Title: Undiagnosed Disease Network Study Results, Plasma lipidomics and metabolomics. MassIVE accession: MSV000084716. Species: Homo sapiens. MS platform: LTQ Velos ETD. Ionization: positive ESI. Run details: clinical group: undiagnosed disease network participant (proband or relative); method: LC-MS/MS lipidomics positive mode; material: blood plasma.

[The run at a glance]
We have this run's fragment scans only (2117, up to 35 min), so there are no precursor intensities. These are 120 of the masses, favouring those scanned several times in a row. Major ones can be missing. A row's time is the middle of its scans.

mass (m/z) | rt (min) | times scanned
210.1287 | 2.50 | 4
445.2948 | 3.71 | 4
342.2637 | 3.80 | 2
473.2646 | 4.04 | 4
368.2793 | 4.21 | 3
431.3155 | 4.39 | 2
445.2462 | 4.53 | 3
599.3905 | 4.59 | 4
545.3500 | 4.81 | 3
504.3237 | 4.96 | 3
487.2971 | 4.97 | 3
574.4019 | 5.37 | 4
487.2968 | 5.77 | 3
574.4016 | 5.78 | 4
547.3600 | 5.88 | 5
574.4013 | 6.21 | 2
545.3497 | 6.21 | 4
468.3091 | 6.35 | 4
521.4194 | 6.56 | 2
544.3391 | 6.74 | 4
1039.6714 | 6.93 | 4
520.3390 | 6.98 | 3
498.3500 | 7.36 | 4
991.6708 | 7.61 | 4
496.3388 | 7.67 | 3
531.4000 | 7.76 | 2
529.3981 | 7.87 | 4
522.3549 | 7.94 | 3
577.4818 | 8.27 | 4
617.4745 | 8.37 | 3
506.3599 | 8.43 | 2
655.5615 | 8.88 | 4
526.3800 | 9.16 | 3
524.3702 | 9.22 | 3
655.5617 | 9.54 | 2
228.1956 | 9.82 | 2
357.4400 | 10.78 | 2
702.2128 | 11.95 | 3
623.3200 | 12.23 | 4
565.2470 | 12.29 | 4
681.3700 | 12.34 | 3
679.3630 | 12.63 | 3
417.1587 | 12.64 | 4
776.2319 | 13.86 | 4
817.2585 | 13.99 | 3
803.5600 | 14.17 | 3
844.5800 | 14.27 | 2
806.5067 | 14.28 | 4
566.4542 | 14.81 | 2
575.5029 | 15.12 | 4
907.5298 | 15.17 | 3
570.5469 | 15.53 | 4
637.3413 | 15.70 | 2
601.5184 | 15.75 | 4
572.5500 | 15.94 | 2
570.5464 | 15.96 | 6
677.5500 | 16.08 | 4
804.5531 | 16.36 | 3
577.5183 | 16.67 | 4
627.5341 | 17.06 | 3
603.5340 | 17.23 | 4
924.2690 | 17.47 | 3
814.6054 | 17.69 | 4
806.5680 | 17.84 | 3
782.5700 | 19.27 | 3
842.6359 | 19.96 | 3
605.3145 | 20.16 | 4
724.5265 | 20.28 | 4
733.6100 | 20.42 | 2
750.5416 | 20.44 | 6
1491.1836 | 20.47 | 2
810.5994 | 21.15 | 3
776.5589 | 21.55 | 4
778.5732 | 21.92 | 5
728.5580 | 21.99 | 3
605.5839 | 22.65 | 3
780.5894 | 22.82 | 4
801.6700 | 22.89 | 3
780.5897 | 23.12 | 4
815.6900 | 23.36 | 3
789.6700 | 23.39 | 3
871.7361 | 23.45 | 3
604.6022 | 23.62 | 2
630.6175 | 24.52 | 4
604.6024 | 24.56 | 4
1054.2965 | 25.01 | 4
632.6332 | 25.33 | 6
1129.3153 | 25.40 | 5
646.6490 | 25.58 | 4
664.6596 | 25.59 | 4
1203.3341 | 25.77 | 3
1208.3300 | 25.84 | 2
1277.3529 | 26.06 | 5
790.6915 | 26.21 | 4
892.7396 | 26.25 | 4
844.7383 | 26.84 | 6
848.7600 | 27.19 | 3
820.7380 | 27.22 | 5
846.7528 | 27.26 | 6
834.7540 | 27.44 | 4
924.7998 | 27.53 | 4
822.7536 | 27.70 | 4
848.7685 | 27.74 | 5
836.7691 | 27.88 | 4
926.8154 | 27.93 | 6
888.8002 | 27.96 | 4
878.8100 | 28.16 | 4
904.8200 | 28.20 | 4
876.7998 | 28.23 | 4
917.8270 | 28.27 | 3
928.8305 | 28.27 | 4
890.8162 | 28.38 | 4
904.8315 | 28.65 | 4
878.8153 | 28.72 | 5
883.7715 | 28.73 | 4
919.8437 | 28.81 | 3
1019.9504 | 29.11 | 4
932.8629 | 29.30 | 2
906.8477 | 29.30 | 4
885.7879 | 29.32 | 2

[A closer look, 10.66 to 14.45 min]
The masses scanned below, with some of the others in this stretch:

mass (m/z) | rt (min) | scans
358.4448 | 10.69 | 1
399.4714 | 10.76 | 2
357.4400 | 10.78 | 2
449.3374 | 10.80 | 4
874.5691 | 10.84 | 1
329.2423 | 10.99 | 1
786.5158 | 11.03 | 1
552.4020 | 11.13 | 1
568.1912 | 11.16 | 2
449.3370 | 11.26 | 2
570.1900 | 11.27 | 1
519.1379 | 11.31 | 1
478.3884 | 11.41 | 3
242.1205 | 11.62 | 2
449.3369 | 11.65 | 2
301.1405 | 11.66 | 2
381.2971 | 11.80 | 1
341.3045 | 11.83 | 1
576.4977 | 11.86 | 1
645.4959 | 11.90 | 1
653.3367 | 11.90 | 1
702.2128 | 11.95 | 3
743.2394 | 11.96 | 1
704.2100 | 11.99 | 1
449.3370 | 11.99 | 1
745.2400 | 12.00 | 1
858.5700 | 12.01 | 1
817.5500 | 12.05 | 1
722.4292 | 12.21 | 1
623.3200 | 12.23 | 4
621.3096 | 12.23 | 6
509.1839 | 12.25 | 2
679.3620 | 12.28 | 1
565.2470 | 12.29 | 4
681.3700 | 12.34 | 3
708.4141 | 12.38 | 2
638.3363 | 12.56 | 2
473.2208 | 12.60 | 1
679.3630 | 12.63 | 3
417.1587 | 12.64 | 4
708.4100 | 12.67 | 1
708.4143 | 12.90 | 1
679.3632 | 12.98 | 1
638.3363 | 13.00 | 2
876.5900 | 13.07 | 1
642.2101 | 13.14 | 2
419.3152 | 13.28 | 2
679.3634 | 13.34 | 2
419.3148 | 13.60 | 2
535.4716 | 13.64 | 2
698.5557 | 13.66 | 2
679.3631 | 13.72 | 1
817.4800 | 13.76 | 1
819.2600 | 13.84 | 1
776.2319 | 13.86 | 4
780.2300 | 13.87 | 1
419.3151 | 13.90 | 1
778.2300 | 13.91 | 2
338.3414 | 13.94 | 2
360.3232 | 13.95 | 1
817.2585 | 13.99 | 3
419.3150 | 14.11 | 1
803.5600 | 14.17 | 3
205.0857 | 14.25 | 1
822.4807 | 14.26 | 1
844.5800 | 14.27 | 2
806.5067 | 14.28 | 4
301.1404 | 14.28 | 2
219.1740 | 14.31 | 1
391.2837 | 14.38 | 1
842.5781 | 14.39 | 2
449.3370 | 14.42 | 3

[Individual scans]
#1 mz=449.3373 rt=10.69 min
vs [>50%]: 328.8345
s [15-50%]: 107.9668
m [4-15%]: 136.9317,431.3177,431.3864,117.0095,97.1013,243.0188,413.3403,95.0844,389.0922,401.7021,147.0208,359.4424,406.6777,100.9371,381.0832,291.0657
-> Best ion formula, uncertain: C26H45N2O4+. A better scan would help confirm this.

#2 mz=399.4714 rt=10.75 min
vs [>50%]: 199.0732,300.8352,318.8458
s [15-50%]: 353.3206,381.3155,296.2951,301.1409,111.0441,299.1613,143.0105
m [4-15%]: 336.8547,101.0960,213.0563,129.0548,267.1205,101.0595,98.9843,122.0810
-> By mass alone: 129.0548 C6H9O3+, 122.0810 C4H12NO3+, 111.0441 C6H7O2+, 101.0960 C6H13O+, 101.0595 C5H9O2+. No formula scored well. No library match.

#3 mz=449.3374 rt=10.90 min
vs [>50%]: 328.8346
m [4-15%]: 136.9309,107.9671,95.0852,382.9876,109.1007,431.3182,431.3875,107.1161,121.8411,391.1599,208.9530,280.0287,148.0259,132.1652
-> Best ion formula, uncertain: C26H45N2O4+. A better scan would help confirm this.

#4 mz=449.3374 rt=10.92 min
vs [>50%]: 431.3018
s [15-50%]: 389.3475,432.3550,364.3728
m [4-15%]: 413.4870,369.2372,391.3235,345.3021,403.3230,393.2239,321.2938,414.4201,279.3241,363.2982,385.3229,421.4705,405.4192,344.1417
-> Best ion formula, uncertain: C26H45N2O4+. A better scan would help confirm this.
Peak assignments: 431.3018: C26H41NO4+•; 385.3229: C25H41N2O+ (CH2O2 + H2O lost)

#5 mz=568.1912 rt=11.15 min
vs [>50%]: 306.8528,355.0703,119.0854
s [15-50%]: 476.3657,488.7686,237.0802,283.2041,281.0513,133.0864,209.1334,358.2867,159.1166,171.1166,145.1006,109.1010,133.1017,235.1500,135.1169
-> By mass alone: 171.1166 C13H15+, 159.1166 C12H15+, 135.1169 C10H15+, 133.1017 C10H13+, 133.0864 C6H13O3+, 119.0854 C9H11+, 109.1010 C8H13+. No formula scored well. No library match.

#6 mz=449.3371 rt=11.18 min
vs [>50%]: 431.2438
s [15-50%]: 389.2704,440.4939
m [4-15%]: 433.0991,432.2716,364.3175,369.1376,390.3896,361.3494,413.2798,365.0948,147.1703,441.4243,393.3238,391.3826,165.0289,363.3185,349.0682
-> Best ion formula, uncertain: C26H45N2O4+. A better scan would help confirm this. Some main peaks are unassigned, so the spectrum may be mixed.

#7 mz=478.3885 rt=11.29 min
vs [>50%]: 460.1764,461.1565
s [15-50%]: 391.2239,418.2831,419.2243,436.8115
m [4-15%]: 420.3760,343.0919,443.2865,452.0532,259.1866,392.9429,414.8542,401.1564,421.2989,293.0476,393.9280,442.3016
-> Best ion formula, uncertain: C29H52NO4+. A better scan would help confirm this. Some main peaks are unassigned, so the spectrum may be mixed.

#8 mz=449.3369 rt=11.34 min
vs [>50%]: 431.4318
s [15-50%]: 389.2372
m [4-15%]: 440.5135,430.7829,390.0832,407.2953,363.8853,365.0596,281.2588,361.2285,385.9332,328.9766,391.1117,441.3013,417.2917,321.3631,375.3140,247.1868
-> Best ion formula, uncertain: C26H45N2O4+. A better scan would help confirm this. Some main peaks are unassigned, so the spectrum may be mixed.

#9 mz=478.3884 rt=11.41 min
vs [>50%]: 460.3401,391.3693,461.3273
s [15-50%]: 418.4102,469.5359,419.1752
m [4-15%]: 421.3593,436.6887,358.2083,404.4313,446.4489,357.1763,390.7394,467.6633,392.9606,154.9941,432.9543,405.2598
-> Best ion formula, uncertain: C29H52NO4+. A better scan would help confirm this. Some main peaks are unassigned, so the spectrum may be mixed.

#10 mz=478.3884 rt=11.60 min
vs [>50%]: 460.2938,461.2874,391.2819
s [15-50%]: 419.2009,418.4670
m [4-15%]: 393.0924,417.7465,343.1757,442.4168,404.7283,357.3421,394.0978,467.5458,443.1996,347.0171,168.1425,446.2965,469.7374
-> Best ion formula, uncertain: C29H52NO4+. A better scan would help confirm this. Some main peaks are unassigned, so the spectrum may be mixed.

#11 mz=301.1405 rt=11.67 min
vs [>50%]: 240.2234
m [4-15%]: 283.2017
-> The ion is C16H22NaO4+. A better scan would help confirm this. Some main peaks are unassigned, so the spectrum may be mixed.

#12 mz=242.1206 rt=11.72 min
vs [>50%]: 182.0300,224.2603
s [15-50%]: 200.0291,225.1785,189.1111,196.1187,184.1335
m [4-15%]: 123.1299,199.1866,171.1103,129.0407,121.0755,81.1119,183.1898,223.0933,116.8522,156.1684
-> Best ion formula, uncertain: C12H20NO2S+. A better scan would help confirm this. Some main peaks are unassigned, so the spectrum may be mixed.

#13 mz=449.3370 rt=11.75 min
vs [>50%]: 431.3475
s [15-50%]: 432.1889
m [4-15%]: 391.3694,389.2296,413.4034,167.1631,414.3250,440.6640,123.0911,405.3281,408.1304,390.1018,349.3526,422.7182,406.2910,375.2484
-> Best ion formula, uncertain: C26H45N2O4+. A better scan would help confirm this. Some main peaks are unassigned, so the spectrum may be mixed.

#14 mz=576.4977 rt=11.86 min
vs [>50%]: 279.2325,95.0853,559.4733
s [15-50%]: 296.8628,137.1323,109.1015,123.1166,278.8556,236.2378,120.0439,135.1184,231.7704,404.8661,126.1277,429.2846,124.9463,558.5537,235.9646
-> The ion is C36H66NO4+.
Peak assignments: 559.4733: C36H63O4+ (NH3 lost); 279.2325: C18H31O2+; 236.2378: C16H30N+; 137.1323: C10H17+; 126.1277: C8H16N+; 123.1166: C9H15+; 120.0439: C7H6NO+; 109.1015: C8H13+; 95.0853: C7H11+

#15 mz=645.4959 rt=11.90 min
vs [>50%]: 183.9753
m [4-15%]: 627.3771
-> Best ion formula, uncertain: C35H70N2O6P+.

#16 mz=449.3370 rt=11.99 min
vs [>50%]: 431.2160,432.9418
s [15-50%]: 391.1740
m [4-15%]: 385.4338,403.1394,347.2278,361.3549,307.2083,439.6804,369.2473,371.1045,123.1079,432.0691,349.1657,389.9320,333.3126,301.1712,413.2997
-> Best ion formula, uncertain: C26H45N2O4+. A better scan would help confirm this. Some main peaks are unassigned, so the spectrum may be mixed.

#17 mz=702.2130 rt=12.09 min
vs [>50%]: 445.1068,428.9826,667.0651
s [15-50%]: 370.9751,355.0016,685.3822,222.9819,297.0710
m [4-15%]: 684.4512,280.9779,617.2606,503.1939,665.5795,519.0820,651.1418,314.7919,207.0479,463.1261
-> Reads as siloxane background ion. A better scan would help confirm this.

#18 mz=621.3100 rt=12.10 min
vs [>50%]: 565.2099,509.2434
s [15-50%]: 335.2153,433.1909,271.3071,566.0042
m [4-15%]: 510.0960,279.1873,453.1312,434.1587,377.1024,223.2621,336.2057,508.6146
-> The ion is C33H51O7P2+. A better scan would help confirm this.

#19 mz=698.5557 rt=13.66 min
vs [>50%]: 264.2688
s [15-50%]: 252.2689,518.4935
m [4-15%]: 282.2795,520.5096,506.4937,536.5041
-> Lipid: HexCer 18:1;O2/16:1 (C40H75NO8, [M+H]+).
Peak assignments: 536.5041: C34H66NO3+ (C6H10O5 lost); 520.5096: C34H66NO2+ (C6H10O6 lost); 518.4935: C34H64NO2+ (C6H12O6 lost); 506.4937: C33H64NO2+ (C7H12O6 lost); 282.2795: C18H36NO+; 264.2688: C18H34N+; 252.2689: C17H34N+

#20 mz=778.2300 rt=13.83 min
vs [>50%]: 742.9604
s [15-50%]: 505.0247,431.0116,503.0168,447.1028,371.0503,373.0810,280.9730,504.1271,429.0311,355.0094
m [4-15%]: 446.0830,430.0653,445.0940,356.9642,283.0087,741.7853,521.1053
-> Reads as siloxane background ion. A better scan would help confirm this.

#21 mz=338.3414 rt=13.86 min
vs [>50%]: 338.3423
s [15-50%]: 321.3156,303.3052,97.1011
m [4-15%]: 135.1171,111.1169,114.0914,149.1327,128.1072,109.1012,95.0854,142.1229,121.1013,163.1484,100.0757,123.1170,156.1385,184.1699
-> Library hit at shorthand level: FA 22:1 amide | C22H43NO | [M+H]+.
Peak assignments: 338.3423: C22H44NO+ precursor; 321.3156: C22H41O+ (NH3 lost); 303.3052: C22H39+ (H2O + NH3 lost); 184.1699: C11H22NO+ (C11H22 lost); 163.1484: C12H19+; 156.1385: C9H18NO+ (C13H26 lost); 149.1327: C11H17+; 142.1229: C8H16NO+ (C14H28 lost); 135.1171: C10H15+; 128.1072: C7H14NO+; 123.1170: C9H15+; 121.1013: C9H13+; 114.0914: C6H12NO+; 111.1169: C8H15+; 109.1012: C8H13+; 97.1011: C7H13+

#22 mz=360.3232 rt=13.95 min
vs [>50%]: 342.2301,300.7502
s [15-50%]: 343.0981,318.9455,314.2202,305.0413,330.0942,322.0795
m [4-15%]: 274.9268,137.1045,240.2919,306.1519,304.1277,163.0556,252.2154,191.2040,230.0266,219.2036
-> Elutes with scan 21, and the two masses fit one molecule, C22H43NO, as [M+H]+ there and [M+Na]+ here. So this ion is probably C22H43NNaO+.

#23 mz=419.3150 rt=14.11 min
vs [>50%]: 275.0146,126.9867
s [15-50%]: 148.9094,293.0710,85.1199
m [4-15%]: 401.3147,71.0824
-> The ion is C26H43O4+. A better scan would help confirm this. Some main peaks are unassigned, so the spectrum may be mixed.

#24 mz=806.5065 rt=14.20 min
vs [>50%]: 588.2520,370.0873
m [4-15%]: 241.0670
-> Best ion formula, uncertain: C48H69N3NaO6+. A better scan would help confirm this. Some main peaks are unassigned, so the spectrum may be mixed.

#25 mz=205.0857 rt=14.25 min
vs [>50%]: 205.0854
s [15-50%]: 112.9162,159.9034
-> Best ion formula, uncertain: C12H13O3+. A better scan would help confirm this.

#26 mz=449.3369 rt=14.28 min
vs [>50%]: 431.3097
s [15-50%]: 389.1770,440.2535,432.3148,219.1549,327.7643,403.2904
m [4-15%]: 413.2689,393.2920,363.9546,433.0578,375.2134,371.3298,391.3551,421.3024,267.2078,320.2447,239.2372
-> Best ion formula, uncertain: C26H45N2O4+. Some main peaks are unassigned, so the spectrum may be mixed.

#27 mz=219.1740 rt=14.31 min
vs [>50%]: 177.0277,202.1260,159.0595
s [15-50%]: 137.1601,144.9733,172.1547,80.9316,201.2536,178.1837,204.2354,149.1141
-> Best ion formula, uncertain: C15H23O+. A better scan would help confirm this. Some main peaks are unassigned, so the spectrum may be mixed.

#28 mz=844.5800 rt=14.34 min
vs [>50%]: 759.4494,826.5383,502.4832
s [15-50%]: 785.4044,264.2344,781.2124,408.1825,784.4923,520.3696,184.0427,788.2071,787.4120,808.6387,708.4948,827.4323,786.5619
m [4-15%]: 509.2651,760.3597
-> Best ion formula, uncertain: C49H83NO8P+. A better scan would help confirm this. Some main peaks are unassigned, so the spectrum may be mixed.

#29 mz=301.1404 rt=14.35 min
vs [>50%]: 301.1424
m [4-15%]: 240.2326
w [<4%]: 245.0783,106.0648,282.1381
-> Best ion formula, uncertain: C16H22NaO4+.

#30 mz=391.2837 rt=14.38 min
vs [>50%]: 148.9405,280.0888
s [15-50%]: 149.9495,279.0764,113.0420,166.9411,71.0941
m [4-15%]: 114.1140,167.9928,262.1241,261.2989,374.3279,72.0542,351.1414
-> Best ion formula, uncertain: C24H39O4+. A better scan would help confirm this. Some main peaks are unassigned, so the spectrum may be mixed.

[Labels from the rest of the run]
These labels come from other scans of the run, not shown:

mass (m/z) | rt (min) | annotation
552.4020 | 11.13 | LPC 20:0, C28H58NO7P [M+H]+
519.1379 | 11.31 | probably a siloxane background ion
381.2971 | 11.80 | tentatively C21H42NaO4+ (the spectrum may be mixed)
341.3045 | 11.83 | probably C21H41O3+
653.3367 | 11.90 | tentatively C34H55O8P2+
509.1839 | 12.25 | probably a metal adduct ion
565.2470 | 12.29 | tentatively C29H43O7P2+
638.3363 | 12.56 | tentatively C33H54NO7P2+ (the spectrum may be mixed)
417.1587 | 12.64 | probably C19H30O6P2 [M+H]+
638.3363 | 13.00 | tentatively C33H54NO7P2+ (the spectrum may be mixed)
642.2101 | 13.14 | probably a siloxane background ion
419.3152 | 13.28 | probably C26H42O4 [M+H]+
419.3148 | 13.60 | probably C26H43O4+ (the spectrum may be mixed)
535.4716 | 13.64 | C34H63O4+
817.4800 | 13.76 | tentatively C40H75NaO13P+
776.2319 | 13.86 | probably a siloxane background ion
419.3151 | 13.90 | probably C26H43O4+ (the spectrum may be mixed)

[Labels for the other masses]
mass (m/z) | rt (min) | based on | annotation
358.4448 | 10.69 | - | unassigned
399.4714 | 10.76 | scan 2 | unassigned
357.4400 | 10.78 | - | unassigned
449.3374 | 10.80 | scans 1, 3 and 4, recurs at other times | tentatively C26H45N2O4+ (perhaps background, or a peak's tail)
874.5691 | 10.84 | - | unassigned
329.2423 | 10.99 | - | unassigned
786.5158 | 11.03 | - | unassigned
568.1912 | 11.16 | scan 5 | unassigned
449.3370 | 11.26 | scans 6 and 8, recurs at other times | tentatively C26H45N2O4+ (the spectrum may be mixed) (perhaps background, or a peak's tail)
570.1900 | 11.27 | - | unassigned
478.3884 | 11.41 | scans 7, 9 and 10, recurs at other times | tentatively C29H52NO4+ (the spectrum may be mixed) (perhaps background, or a peak's tail)
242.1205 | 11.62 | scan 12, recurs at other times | tentatively C12H20NO2S+ (the spectrum may be mixed) (perhaps background, or a peak's tail)
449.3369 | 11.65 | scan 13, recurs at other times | tentatively C26H45N2O4+ (the spectrum may be mixed) (perhaps background, or a peak's tail)
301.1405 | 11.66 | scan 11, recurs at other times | probably C16H22NaO4+ (the spectrum may be mixed) (perhaps background, or a peak's tail)
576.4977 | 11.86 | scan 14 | C36H66NO4+
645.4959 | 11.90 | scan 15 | tentatively C35H70N2O6P+
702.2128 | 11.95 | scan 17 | probably a siloxane background ion
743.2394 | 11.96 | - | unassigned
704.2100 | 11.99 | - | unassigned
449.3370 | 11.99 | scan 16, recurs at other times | tentatively C26H45N2O4+ (the spectrum may be mixed) (perhaps background, or a peak's tail)
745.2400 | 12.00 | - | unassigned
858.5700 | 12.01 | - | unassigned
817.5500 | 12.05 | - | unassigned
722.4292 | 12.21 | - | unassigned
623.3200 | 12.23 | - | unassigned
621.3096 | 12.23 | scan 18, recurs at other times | probably C33H51O7P2+ (perhaps background, or a peak's tail)
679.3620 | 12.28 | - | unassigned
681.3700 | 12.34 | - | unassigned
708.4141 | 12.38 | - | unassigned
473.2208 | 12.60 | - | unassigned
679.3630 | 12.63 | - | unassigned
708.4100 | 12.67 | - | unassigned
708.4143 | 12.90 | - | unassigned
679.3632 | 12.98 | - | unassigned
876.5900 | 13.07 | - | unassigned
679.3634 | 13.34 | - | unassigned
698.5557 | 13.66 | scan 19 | HexCer 18:1;O2/16:1, C40H75NO8 [M+H]+
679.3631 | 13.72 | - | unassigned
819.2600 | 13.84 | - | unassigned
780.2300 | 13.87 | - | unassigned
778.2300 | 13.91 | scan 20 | probably a siloxane background ion
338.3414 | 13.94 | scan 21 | putatively FA 22:1 amide, C22H43NO [M+H]+, usually a lab contaminant
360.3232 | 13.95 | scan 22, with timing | probably [M+Na]+ of the molecule that gives 338.3414 (putatively FA 22:1 amide), usually a lab contaminant
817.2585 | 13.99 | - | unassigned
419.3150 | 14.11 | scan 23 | probably C26H43O4+ (the spectrum may be mixed)
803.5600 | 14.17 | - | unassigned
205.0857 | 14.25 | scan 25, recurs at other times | tentatively C12H13O3+ (perhaps background, or a peak's tail)
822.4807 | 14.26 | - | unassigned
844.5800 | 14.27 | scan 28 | tentatively C49H83NO8P+ (the spectrum may be mixed)
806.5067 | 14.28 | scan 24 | tentatively C48H69N3NaO6+ (the spectrum may be mixed)
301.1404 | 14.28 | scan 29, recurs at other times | tentatively C16H22NaO4+ (perhaps background, or a peak's tail)
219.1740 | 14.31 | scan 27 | tentatively C15H23O+ (the spectrum may be mixed)
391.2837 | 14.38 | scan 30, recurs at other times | tentatively C24H39O4+ (the spectrum may be mixed) (perhaps background, or a peak's tail)
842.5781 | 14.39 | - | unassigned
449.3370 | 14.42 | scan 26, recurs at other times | tentatively C26H45N2O4+ (the spectrum may be mixed) (perhaps background, or a peak's tail)

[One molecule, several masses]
- At 13.94 min, 2 masses probably come from one molecule, putatively FA 22:1 amide (C22H43NO), usually a lab contaminant: 338.3414 [M+H]+ and 360.3232 [M+Na]+.